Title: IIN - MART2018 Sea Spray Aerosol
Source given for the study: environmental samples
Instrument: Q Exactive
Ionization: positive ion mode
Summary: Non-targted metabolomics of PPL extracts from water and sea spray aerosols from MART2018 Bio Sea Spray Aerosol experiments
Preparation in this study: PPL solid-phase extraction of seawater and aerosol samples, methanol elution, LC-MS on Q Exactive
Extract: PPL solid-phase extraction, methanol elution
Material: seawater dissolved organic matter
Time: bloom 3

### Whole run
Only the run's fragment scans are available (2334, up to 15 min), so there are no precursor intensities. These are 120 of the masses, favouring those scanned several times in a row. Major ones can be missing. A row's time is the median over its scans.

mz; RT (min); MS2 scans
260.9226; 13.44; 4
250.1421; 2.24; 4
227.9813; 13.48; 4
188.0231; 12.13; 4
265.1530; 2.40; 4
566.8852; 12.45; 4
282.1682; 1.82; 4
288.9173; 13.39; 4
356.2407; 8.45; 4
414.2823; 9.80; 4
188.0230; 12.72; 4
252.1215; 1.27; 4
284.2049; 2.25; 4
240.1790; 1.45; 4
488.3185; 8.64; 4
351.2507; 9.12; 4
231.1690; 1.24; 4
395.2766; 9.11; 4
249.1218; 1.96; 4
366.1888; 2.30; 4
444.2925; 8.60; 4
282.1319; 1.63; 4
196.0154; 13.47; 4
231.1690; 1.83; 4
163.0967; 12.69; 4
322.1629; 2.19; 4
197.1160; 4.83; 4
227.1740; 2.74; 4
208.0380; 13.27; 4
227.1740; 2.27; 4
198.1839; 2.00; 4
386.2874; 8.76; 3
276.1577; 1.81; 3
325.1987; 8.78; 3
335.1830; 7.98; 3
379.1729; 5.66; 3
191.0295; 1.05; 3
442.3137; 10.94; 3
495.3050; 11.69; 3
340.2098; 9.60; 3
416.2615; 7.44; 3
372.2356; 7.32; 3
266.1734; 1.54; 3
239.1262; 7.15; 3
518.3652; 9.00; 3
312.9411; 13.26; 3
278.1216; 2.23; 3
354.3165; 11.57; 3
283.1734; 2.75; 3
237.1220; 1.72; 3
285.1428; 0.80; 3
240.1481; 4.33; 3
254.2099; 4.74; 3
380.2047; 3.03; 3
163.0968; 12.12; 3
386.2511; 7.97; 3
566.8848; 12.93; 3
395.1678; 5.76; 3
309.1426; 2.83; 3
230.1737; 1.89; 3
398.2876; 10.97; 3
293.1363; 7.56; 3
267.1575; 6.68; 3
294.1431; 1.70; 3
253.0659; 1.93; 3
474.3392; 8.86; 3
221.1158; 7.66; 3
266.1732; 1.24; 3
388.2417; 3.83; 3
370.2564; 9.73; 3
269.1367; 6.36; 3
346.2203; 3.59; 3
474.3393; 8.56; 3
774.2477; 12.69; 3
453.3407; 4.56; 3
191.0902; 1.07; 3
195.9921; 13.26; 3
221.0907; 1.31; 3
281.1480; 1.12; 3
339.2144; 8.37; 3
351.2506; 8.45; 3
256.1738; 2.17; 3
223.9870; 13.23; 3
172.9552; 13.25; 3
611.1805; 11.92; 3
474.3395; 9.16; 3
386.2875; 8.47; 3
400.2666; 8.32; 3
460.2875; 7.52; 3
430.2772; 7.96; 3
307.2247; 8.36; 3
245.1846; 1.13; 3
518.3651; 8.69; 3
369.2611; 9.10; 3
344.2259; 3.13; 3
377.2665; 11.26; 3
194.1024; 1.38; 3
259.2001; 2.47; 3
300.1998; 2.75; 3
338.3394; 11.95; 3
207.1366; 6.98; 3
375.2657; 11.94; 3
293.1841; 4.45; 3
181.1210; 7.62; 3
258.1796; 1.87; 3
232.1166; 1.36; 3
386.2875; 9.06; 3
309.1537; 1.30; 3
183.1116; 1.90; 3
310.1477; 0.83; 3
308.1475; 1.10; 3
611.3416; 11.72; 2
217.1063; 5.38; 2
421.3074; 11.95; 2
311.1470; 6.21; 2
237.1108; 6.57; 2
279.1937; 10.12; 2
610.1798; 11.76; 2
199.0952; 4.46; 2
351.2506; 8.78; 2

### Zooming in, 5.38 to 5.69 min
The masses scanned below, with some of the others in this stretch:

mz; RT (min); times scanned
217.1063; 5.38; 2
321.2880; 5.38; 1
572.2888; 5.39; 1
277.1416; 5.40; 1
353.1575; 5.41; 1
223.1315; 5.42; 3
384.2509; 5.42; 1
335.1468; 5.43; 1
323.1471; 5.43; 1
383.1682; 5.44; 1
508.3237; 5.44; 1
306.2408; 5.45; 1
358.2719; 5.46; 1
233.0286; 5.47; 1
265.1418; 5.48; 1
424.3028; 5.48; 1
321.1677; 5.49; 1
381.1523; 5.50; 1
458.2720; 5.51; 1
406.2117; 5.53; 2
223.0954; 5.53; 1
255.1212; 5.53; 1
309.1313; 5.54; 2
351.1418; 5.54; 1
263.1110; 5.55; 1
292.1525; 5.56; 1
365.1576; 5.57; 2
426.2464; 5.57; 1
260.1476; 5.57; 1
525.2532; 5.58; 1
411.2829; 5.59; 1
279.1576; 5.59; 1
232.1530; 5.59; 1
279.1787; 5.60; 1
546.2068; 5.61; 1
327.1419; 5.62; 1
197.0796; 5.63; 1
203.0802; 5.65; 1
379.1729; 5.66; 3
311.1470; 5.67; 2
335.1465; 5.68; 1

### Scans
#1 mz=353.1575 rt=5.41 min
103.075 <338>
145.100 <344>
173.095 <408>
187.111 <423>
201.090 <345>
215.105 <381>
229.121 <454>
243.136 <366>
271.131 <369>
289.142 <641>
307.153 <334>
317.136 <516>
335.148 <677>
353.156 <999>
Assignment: C18H25O7+; most likely C18H24O7 as [M+H]+. No structure assigned.
Fragment ions: 103.075: C5H11O2+ | 145.100: C11H13+ | 173.095: C12H13O+ (C6H12O6 lost) | 187.111: C13H15O+ (C5H10O6 lost) | 201.090: C13H13O2+ (C5H12O5 lost) | 215.105: C14H15O2+ (C4H10O5 lost) | 229.121: C15H17O2+ (C3H8O5 lost) | 243.136: C16H19O2+ (C2H6O5 lost) | 271.131: C17H19O3+ | 289.142: C17H21O4+ (CH2O2 + H2O lost) | 307.153: C17H23O5+ (CH2O2 lost) | 317.136: C18H21O5+ (2 H2O lost) | 335.148: C18H23O6+ (H2O lost) | 353.156: precursor

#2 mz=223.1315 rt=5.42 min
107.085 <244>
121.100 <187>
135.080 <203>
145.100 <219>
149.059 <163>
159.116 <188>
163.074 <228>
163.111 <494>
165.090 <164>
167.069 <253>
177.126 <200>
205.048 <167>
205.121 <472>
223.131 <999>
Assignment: Ion formula C13H19O3+; adduct and structure open.
Fragment ions: 107.085: C8H11+ (C5H8O3 lost) | 121.100: C9H13+ (C4H6O3 lost) | 135.080: C9H11O+ (C4H8O2 lost) | 145.100: C11H13+ (C2H6O3 lost) | 149.059: C9H9O2+ (C4H10O lost) | 159.116: C12H15+ (CH2O2 + H2O lost) | 163.074: C10H11O2+ (C3H8O lost) | 163.111: C11H15O+ (C2H4O2 lost) | 165.090: C10H13O2+ (C3H6O lost) | 167.069: C9H11O3+ (C4H8 lost) | 177.126: C12H17O+ (CH2O2 lost) | 205.121: C13H17O2+ (H2O lost) | 223.131: precursor

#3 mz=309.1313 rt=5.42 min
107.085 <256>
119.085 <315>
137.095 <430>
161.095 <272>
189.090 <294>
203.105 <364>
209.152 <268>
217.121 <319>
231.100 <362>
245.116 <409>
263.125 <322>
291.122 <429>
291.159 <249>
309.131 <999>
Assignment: Ion formula probably C16H21O6+.
Fragment ions: 107.085: C8H11+ | 119.085: C9H11+ (C7H10O6 lost) | 137.095: C9H13O+ (C7H8O5 lost) | 161.095: C11H13O+ (C5H8O5 lost) | 189.090: C12H13O2+ (C4H8O4 lost) | 203.105: C13H15O2+ (C3H6O4 lost) | 209.152: C13H21O2+ (C3O4 lost) | 217.121: C14H17O2+ (C2H4O4 lost) | 231.100: C14H15O3+ (C2H6O3 lost) | 245.116: C15H17O3+ (CH2O2 + H2O lost) | 263.125: C15H19O4+ (CH2O2 lost) | 309.131: precursor

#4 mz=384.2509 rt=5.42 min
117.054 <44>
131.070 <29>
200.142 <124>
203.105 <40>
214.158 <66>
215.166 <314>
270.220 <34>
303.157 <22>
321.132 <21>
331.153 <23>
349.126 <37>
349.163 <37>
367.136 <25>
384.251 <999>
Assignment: Ion formula probably C24H34NO3+.
Fragment ions: 117.054: C5H9O3+ | 131.070: C6H11O3+ | 200.142: C14H18N+ (C10H16O3 lost) | 203.105: C13H15O2+ (C11H19NO lost) | 214.158: C15H20N+ (C9H14O3 lost) | 215.166: C15H21N+• | 270.220: C19H28N+ (C5H6O3 lost) | 384.251: precursor

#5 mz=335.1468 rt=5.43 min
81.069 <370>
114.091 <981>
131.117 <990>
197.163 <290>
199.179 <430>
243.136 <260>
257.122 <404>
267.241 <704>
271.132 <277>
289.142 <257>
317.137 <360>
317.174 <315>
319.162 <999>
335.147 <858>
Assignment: Appears at about the same time as scan 1, and together they fit one molecule, C18H24O7, as [M+H]+ there and [M+H-H2O]+ here. So this ion is probably C18H23O6+.

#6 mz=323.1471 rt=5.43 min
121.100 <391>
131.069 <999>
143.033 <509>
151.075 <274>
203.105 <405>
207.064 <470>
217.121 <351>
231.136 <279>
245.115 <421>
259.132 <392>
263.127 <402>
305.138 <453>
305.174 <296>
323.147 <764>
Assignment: C17H23O6+; most likely C17H22O6 as [M+H]+. No structure assigned.
Fragment ions: 121.100: C9H13+ | 131.069: C6H11O3+ (C11H12O3 lost) | 143.033: C6H7O4+ (C11H16O2 lost) | 151.075: C9H11O2+ (C8H12O4 lost) | 203.105: C13H15O2+ (C4H8O4 lost) | 207.064: C11H11O4+ (C6H12O2 lost) | 217.121: C14H17O2+ (C3H6O4 lost) | 231.136: C15H19O2+ (C2H4O4 lost) | 245.115: C15H17O3+ (C2H6O3 lost) | 323.147: precursor

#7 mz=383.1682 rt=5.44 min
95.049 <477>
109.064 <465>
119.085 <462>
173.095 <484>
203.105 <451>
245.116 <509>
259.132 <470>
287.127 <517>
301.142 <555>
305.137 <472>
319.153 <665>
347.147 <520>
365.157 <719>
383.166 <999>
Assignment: C19H27O8+; most likely C19H26O8 as [M+H]+. No structure assigned.
Fragment ions: 95.049: C6H7O+ | 109.064: C7H9O+ | 119.085: C9H11+ | 173.095: C12H13O+ | 203.105: C13H15O2+ (C6H12O6 lost) | 245.116: C15H17O3+ (C4H10O5 lost) | 259.132: C16H19O3+ (C3H8O5 lost) | 287.127: C17H19O4+ | 301.142: C18H21O4+ | 305.137: C17H21O5+ (C2H6O3 lost) | 319.153: C18H23O5+ (CH2O2 + H2O lost) | 347.147: C19H23O6+ (2 H2O lost) | 365.157: C19H25O7+ (H2O lost) | 383.166: precursor

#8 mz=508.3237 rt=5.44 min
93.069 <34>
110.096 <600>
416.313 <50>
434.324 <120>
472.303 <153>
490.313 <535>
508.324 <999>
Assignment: Ion formula C28H46NO7+; adduct and structure open.
Fragment ions: 93.069: C7H9+ | 110.096: C7H12N+ | 416.313: C26H42NO3+ (C2H4O4 lost) | 434.324: C26H44NO4+ (C2H2O3 lost) | 472.303: C28H42NO5+ (2 H2O lost) | 490.313: C28H44NO6+ (H2O lost) | 508.324: precursor

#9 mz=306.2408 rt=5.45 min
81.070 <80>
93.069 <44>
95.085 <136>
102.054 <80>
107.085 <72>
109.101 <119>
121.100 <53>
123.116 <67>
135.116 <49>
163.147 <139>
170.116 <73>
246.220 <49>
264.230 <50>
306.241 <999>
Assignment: Ion formula C19H32NO2+; adduct and structure open.
Fragment ions: 81.070: C6H9+ | 93.069: C7H9+ | 95.085: C7H11+ | 102.054: C4H8NO2+ | 107.085: C8H11+ (C11H21NO2 lost) | 109.101: C8H13+ (C11H19NO2 lost) | 121.100: C9H13+ (C10H19NO2 lost) | 123.116: C9H15+ (C10H17NO2 lost) | 135.116: C10H15+ (C9H17NO2 lost) | 163.147: C12H19+ (C7H13NO2 lost) | 170.116: C9H16NO2+ (C10H16 lost) | 246.220: C17H28N+ (C2H4O2 lost) | 264.230: C17H30NO+ (C2H2O lost) | 306.241: precursor

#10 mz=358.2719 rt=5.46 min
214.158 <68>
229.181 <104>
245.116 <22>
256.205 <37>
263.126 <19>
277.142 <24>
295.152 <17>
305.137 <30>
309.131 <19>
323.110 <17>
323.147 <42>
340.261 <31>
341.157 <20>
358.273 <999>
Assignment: Ion formula probably C23H36NO2+.
Fragment ions: 214.158: C15H20N+ (C8H16O2 lost) | 229.181: C16H23N+• | 256.205: C18H26N+ (C5H10O2 lost) | 340.261: C23H34NO+ (H2O lost) | 358.273: precursor

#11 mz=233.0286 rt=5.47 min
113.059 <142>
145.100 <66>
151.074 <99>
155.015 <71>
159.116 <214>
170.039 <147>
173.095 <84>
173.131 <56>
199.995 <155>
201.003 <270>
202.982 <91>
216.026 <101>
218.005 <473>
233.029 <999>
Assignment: C9H13O3S2+; most likely C9H12O3S2 as [M+H]+. No structure assigned.
Fragment ions: 113.059: C6H9O2+ (C3H4OS2 lost) | 151.074: C9H11O2+ (H2OS2 lost) | 155.015: C7H7O2S+ (C2H6OS lost) | 170.039: C8H10O2S+• | 199.995: C8H8O2S2+• | 201.003: C8H9O2S2+ (CH4O lost) | 202.982: C7H7O3S2+ (C2H6 lost) | 216.026: C9H12O2S2+• | 218.005: C8H10O3S2+• | 233.029: precursor

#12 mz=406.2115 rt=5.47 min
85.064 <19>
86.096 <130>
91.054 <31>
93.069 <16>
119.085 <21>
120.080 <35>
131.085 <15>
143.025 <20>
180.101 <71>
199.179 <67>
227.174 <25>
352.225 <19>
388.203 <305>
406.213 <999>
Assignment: C23H33ClNO3+; most likely C23H32ClNO3 as [M+H]+. No structure assigned.

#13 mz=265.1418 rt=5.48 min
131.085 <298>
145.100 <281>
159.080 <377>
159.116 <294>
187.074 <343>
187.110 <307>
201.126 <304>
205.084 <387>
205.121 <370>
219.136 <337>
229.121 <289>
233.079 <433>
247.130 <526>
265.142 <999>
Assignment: Ion formula C15H21O4+; adduct and structure open.
Fragment ions: 131.085: C10H11+ (C5H10O4 lost) | 145.100: C11H13+ (C4H8O4 lost) | 159.080: C11H11O+ (C4H10O3 lost) | 159.116: C12H15+ (C3H6O4 lost) | 187.074: C12H11O2+ | 187.110: C13H15O+ (C2H6O3 lost) | 201.126: C14H17O+ (CH2O2 + H2O lost) | 205.084: C12H13O3+ (C3H8O lost) | 205.121: C13H17O2+ (C2H4O2 lost) | 219.136: C14H19O2+ (CH2O2 lost) | 229.121: C15H17O2+ (2 H2O lost) | 265.142: precursor

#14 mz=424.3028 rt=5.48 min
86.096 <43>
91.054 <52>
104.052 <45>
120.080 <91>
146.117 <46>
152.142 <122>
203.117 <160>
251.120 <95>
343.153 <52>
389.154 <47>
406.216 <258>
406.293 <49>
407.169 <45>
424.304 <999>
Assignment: Ion formula probably C24H42NO5+.
Fragment ions: 86.096: C5H12N+ | 91.054: C7H7+ | 120.080: C8H10N+ | 146.117: C7H16NO2+ | 152.142: C10H18N+ | 406.293: C24H40NO4+ (H2O lost) | 424.304: precursor

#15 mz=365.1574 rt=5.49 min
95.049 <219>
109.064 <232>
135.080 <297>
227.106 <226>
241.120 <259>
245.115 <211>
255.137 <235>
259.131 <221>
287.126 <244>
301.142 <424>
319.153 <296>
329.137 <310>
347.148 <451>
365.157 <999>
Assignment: Ion formula C19H25O7+; adduct and structure open.
Fragment ions: 95.049: C6H7O+ | 109.064: C7H9O+ | 135.080: C9H11O+ | 227.106: C15H15O2+ (C4H10O5 lost) | 241.120: C16H17O2+ (C3H8O5 lost) | 245.115: C15H17O3+ (C4H8O4 lost) | 255.137: C17H19O2+ (C2H6O5 lost) | 259.131: C16H19O3+ (C3H6O4 lost) | 287.126: C17H19O4+ (C2H6O3 lost) | 301.142: C18H21O4+ (CH2O2 + H2O lost) | 319.153: C18H23O5+ (CH2O2 lost) | 329.137: C19H21O5+ (2 H2O lost) | 347.148: C19H23O6+ (H2O lost) | 365.157: precursor

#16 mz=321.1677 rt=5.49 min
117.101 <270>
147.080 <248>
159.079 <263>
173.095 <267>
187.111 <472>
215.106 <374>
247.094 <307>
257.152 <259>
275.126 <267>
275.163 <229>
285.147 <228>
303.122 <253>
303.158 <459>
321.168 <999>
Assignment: Ion formula C18H25O5+; adduct and structure open.
Fragment ions: 147.080: C10H11O+ (C8H14O4 lost) | 159.079: C11H11O+ (C7H14O4 lost) | 173.095: C12H13O+ (C6H12O4 lost) | 187.111: C13H15O+ (C5H10O4 lost) | 215.106: C14H15O2+ (C4H10O3 lost) | 247.094: C14H15O4+ (C4H10O lost) | 257.152: C17H21O2+ (CH2O2 + H2O lost) | 275.126: C16H19O4+ (C2H6O lost) | 275.163: C17H23O3+ (CH2O2 lost) | 285.147: C18H21O3+ (2 H2O lost) | 303.158: C18H23O4+ (H2O lost) | 321.168: precursor

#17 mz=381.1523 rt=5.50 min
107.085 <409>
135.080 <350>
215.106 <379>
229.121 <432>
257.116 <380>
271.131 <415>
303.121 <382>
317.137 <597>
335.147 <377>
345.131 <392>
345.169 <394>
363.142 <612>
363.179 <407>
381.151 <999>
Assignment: C19H25O8+; most likely C19H24O8 as [M+H]+. No structure assigned.
Fragment ions: 107.085: C8H11+ | 135.080: C9H11O+ | 215.106: C14H15O2+ (C5H10O6 lost) | 229.121: C15H17O2+ (C4H8O6 lost) | 257.116: C16H17O3+ (C3H8O5 lost) | 271.131: C17H19O3+ (C2H6O5 lost) | 303.121: C17H19O5+ (C2H6O3 lost) | 317.137: C18H21O5+ (CH2O2 + H2O lost) | 335.147: C18H23O6+ (CH2O2 lost) | 345.131: C19H21O6+ (2 H2O lost) | 363.142: C19H23O7+ (H2O lost) | 381.151: precursor

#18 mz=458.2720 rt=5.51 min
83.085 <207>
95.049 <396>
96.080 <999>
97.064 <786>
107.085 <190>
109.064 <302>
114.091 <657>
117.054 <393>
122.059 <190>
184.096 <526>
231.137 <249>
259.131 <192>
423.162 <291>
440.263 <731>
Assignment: Ion formula C23H40NO8+; adduct and structure open.
Fragment ions: 83.085: C6H11+ | 95.049: C6H7O+ | 96.080: C6H10N+ | 97.064: C6H9O+ | 107.085: C8H11+ | 109.064: C7H9O+ | 114.091: C6H12NO+ | 117.054: C5H9O3+ | 122.059: C7H8NO+ | 184.096: C9H14NO3+ | 231.137: C15H19O2+

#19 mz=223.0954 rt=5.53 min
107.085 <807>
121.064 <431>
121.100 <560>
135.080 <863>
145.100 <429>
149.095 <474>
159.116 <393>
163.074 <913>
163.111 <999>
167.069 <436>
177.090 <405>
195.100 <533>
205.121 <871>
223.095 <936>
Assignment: Ion formula C12H15O4+; adduct and structure open.
Fragment ions: 107.085: C8H11+ (C4H4O4 lost) | 121.064: C8H9O+ (C4H6O3 lost) | 121.100: C9H13+ (C3H2O4 lost) | 135.080: C9H11O+ (C3H4O3 lost) | 145.100: C11H13+ (CH2O4 lost) | 149.095: C10H13O+ (C2H2O3 lost) | 163.074: C10H11O2+ (C2H4O2 lost) | 167.069: C9H11O3+ (C3H4O lost) | 177.090: C11H13O2+ (CH2O2 lost) | 195.100: C11H15O3+ (CO lost) | 223.095: precursor

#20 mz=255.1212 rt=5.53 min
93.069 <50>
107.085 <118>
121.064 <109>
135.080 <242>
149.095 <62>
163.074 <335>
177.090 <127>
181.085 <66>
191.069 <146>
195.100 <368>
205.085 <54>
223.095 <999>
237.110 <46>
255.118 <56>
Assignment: C13H19O5+; most likely C13H18O5 as [M+H]+. No structure assigned.
Fragment ions: 93.069: C7H9+ (C6H10O5 lost) | 107.085: C8H11+ (C5H8O5 lost) | 121.064: C8H9O+ (C5H10O4 lost) | 135.080: C9H11O+ (C4H8O4 lost) | 149.095: C10H13O+ (C3H6O4 lost) | 163.074: C10H11O2+ (C3H8O3 lost) | 177.090: C11H13O2+ (C2H6O3 lost) | 181.085: C10H13O3+ (C3H6O2 lost) | 191.069: C11H11O3+ | 195.100: C11H15O3+ (C2H4O2 lost) | 205.085: C12H13O3+ | 223.095: C12H15O4+ (CH4O lost) | 237.110: C13H17O4+ (H2O lost) | 255.118: precursor

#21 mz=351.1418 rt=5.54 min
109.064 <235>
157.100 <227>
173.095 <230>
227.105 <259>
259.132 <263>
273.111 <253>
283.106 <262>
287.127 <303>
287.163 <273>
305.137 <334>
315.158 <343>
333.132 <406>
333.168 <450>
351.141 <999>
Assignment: C18H23O7+; most likely C18H22O7 as [M+H]+. No structure assigned.
Fragment ions: 109.064: C7H9O+ | 157.100: C12H13+ (C6H10O7 lost) | 173.095: C12H13O+ (C6H10O6 lost) | 227.105: C15H15O2+ (C3H8O5 lost) | 259.132: C16H19O3+ (C2H4O4 lost) | 273.111: C16H17O4+ (C2H6O3 lost) | 305.137: C17H21O5+ (CH2O2 lost) | 333.132: C18H21O6+ (H2O lost) | 351.141: precursor

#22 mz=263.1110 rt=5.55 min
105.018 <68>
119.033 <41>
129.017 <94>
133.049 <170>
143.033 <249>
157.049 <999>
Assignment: C11H19O7+; most likely C11H18O7 as [M+H]+. No structure assigned.
Fragment ions: 105.018: C3H5O4+ (C8H14O3 lost) | 119.033: C4H7O4+ (C7H12O3 lost) | 129.017: C5H5O4+ (C6H14O3 lost) | 133.049: C5H9O4+ (C6H10O3 lost) | 143.033: C6H7O4+ (C5H12O3 lost) | 157.049: C7H9O4+ (C4H10O3 lost)

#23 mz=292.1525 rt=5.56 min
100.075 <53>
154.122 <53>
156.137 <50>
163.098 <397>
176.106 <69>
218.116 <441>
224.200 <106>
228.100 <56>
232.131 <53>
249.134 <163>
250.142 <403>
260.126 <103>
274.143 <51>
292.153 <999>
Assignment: C16H22NO4+; most likely C16H21NO4 as [M+H]+. No structure assigned.
Fragment ions: 100.075: C5H10NO+ (C11H12O3 lost) | 154.122: C9H16NO+ (C7H6O3 lost) | 156.137: C9H18NO+ (C7H4O3 lost) | 163.098: C10H13NO+• | 176.106: C11H14NO+ (C5H8O3 lost) | 218.116: C13H16NO2+ (C3H6O2 lost) | 228.100: C14H14NO2+ | 232.131: C14H18NO2+ (C2H4O2 lost) | 249.134: C14H19NO3+• | 250.142: C14H20NO3+ (C2H2O lost) | 260.126: C15H18NO3+ (CH4O lost) | 292.153: precursor

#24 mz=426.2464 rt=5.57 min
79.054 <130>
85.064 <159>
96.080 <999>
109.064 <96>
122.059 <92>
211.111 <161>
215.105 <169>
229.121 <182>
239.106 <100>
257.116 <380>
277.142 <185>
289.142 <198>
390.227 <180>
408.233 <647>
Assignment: Precursor loses 2 H2O to 390.227. Fragments with one fitting formula: 122.059 C7H8NO+, 109.064 C7H9O+, 96.080 C6H10N+, 85.064 C5H9O+, 79.054 C6H7+.

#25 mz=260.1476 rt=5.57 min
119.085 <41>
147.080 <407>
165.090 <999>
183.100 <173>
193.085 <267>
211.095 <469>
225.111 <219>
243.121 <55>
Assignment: Ion formula C12H22NO5+; adduct and structure open.
Fragment ions: 119.085: C9H11+ | 147.080: C10H11O+ | 165.090: C10H13O2+ | 183.100: C10H15O3+ (C2H7NO2 lost) | 193.085: C11H13O3+ | 211.095: C11H15O4+ | 225.111: C12H17O4+ (H2O + NH3 lost) | 243.121: C12H19O5+ (NH3 lost)

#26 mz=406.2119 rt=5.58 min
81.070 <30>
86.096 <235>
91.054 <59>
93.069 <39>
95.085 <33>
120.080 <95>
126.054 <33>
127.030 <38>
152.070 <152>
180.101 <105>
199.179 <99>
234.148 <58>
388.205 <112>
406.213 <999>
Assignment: C23H33ClNO3+; most likely C23H32ClNO3 as [M+H]+. No structure assigned. This scan alone may not settle the call.
Fragment ions: 81.070: C6H9+ | 86.096: C5H12N+ | 91.054: C7H7+ | 93.069: C7H9+ | 95.085: C7H11+ | 120.080: C8H10N+ | 126.054: C6H8NO2+ | 127.030: C7H8Cl+ | 152.070: C8H10NO2+ | 180.101: C10H14NO2+ | 234.148: C14H20NO2+ (C9H13ClO lost) | 406.213: precursor
Candidates for C23H32ClNO3 [M+H]+, with the chance of each: halichlorine, CC1C=CC(O)C=C(Cl)CCOC(=O)C2=CCC3CCCC4(CCCC14)N3C2 (12%) | none of these (88%)

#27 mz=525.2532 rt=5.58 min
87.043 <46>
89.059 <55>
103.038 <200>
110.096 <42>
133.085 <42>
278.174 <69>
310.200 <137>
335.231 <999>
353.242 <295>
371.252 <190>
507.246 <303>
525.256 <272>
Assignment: Fragments with one fitting formula: 103.038 C4H7O3+, 89.059 C4H9O2+.

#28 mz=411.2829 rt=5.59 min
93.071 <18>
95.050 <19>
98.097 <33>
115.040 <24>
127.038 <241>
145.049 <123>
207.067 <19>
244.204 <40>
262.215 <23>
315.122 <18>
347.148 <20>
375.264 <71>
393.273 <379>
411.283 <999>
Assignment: C22H39N2O5+; most likely C22H38N2O5 as [M+H]+. No structure assigned.
Fragment ions: 127.038: C6H7O3+ | 145.049: C6H9O4+ | 244.204: C17H26N+ (C5H13NO5 lost) | 262.215: C17H28NO+ (C5H11NO4 lost) | 393.273: C22H37N2O4+ (H2O lost) | 411.283: precursor

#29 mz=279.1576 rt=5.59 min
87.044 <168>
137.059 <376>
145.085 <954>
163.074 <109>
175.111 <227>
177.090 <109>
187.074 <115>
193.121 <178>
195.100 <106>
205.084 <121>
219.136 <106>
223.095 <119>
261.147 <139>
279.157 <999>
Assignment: Ion formula C16H23O4+; adduct and structure open.
Fragment ions: 87.044: C4H7O2+ (C12H16O2 lost) | 137.059: C8H9O2+ (C8H14O2 lost) | 145.085: C7H13O3+ (C9H10O lost) | 163.074: C10H11O2+ (C6H12O2 lost) | 175.111: C12H15O+ (C4H8O3 lost) | 177.090: C11H13O2+ (C5H10O2 lost) | 193.121: C12H17O2+ (C4H6O2 lost) | 195.100: C11H15O3+ (C5H8O lost) | 205.084: C12H13O3+ (C4H10O lost) | 219.136: C14H19O2+ (C2H4O2 lost) | 223.095: C12H15O4+ (C4H8 lost) | 261.147: C16H21O3+ (H2O lost) | 279.157: precursor

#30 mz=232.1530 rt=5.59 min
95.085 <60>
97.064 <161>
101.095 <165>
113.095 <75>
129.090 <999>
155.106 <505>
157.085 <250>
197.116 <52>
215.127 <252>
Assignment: Ion formula C11H22NO4+; adduct and structure open.
Fragment ions: 95.085: C7H11+ (C4H11NO4 lost) | 97.064: C6H9O+ (C5H13NO3 lost) | 101.095: C6H13O+ (C5H9NO3 lost) | 113.095: C7H13O+ (C4H9NO3 lost) | 129.090: C7H13O2+ (C4H9NO2 lost) | 155.106: C9H15O2+ (C2H7NO2 lost) | 157.085: C8H13O3+ (C3H9NO lost) | 197.116: C11H17O3+ (H2O + NH3 lost) | 215.127: C11H19O4+ (NH3 lost)

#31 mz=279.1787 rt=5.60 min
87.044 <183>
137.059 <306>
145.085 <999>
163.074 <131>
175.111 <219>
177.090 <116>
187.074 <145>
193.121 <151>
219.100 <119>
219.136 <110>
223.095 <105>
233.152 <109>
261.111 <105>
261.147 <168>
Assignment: C13H27O6+; most likely C13H26O6 as [M+H]+. No structure assigned.
Fragment ions: 87.044: C4H7O2+ (C9H20O4 lost) | 137.059: C8H9O2+ | 145.085: C7H13O3+ (C6H14O3 lost) | 163.074: C10H11O2+ | 175.111: C12H15O+ | 177.090: C11H13O2+ | 193.121: C12H17O2+

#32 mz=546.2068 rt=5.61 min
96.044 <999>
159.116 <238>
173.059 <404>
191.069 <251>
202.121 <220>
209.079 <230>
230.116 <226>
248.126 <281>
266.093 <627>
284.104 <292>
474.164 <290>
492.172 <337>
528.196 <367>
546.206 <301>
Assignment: Formula candidates: C24H37NO11P+, score 0.50; C29H33NNaO8+, score 0.42. Precursor loses H2O to 528.196. Fragments with one fitting formula: 159.116 C12H15+, 96.044 C5H6NO+.

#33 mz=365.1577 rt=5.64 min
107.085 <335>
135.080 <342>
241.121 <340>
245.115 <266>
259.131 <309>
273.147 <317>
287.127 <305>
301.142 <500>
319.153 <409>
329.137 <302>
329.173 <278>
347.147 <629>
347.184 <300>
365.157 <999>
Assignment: C19H25O7+; most likely C19H24O7 as [M+H]+. No structure assigned.
Fragment ions: 107.085: C8H11+ | 135.080: C9H11O+ | 241.121: C16H17O2+ (C3H8O5 lost) | 245.115: C15H17O3+ (C4H8O4 lost) | 259.131: C16H19O3+ (C3H6O4 lost) | 273.147: C17H21O3+ (C2H4O4 lost) | 287.127: C17H19O4+ (C2H6O3 lost) | 301.142: C18H21O4+ (CH2O2 + H2O lost) | 319.153: C18H23O5+ (CH2O2 lost) | 329.137: C19H21O5+ (2 H2O lost) | 347.147: C19H23O6+ (H2O lost) | 365.157: precursor

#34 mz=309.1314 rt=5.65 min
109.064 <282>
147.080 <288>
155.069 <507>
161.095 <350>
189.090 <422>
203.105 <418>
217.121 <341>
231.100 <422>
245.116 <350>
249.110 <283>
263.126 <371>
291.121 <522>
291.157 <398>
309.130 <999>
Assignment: Ion formula C16H21O6+; adduct and structure open.
Fragment ions: 109.064: C7H9O+ | 147.080: C10H11O+ (C6H10O5 lost) | 155.069: C8H11O3+ (C8H10O3 lost) | 161.095: C11H13O+ (C5H8O5 lost) | 189.090: C12H13O2+ (C4H8O4 lost) | 203.105: C13H15O2+ (C3H6O4 lost) | 217.121: C14H17O2+ (C2H4O4 lost) | 231.100: C14H15O3+ (C2H6O3 lost) | 245.116: C15H17O3+ (CH2O2 + H2O lost) | 249.110: C14H17O4+ (C2H4O2 lost) | 263.126: C15H19O4+ (CH2O2 lost) | 291.121: C16H19O5+ (H2O lost) | 309.130: precursor

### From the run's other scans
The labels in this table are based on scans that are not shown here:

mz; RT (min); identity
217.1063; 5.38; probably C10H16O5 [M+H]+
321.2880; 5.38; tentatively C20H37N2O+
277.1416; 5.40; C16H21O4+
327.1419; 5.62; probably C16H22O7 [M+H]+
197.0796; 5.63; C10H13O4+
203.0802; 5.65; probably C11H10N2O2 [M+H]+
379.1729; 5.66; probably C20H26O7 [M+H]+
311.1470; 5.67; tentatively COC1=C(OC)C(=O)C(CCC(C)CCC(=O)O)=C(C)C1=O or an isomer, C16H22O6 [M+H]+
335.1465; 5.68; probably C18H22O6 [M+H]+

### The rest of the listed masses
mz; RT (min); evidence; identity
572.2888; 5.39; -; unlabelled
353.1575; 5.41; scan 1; probably C18H24O7 [M+H]+
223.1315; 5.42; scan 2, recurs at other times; C13H19O3+ (perhaps background, or a peak's tail)
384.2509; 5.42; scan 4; tentatively C24H34NO3+
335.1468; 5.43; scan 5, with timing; probably [M+H-H2O]+ of the molecule that gives 353.1575 (C18H24O7)
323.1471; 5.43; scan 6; probably C17H22O6 [M+H]+
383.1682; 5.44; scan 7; probably C19H26O8 [M+H]+
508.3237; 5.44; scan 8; C28H46NO7+
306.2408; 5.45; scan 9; C19H32NO2+
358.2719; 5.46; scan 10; tentatively C23H36NO2+
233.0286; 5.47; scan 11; probably C9H12O3S2 [M+H]+
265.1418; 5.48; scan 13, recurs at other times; C15H21O4+ (perhaps background, or a peak's tail)
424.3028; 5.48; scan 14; tentatively C24H42NO5+
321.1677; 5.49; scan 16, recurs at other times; C18H25O5+ (perhaps background, or a peak's tail)
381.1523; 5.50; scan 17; probably C19H24O8 [M+H]+
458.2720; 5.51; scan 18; C23H40NO8+
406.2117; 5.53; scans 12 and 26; probably C23H32ClNO3 [M+H]+
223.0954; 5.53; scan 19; C12H15O4+
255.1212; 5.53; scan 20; probably C13H18O5 [M+H]+
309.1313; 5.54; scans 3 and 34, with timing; probably [M+H-H2O]+ of the molecule that gives 327.1419 (C16H22O7)
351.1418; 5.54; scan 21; probably C18H22O7 [M+H]+
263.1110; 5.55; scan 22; probably C11H18O7 [M+H]+
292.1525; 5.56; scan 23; probably C16H21NO4 [M+H]+
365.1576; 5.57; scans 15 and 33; probably C19H24O7 [M+H]+
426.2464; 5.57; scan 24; unlabelled
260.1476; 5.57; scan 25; C12H22NO5+
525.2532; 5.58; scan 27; unlabelled
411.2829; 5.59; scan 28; probably C22H38N2O5 [M+H]+
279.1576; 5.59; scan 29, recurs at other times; C16H23O4+ (perhaps background, or a peak's tail)
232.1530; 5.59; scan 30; C11H22NO4+
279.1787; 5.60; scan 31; probably C13H26O6 [M+H]+
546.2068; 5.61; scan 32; unlabelled

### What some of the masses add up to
- At 5.41 min, 2 masses probably come from one molecule, C18H24O7: 353.1575 [M+H]+ and 335.1468 [M+H-H2O]+.
- At 5.62 min, 2 masses probably come from one molecule, C16H22O7: 327.1419 [M+H]+ and 309.1313 [M+H-H2O]+.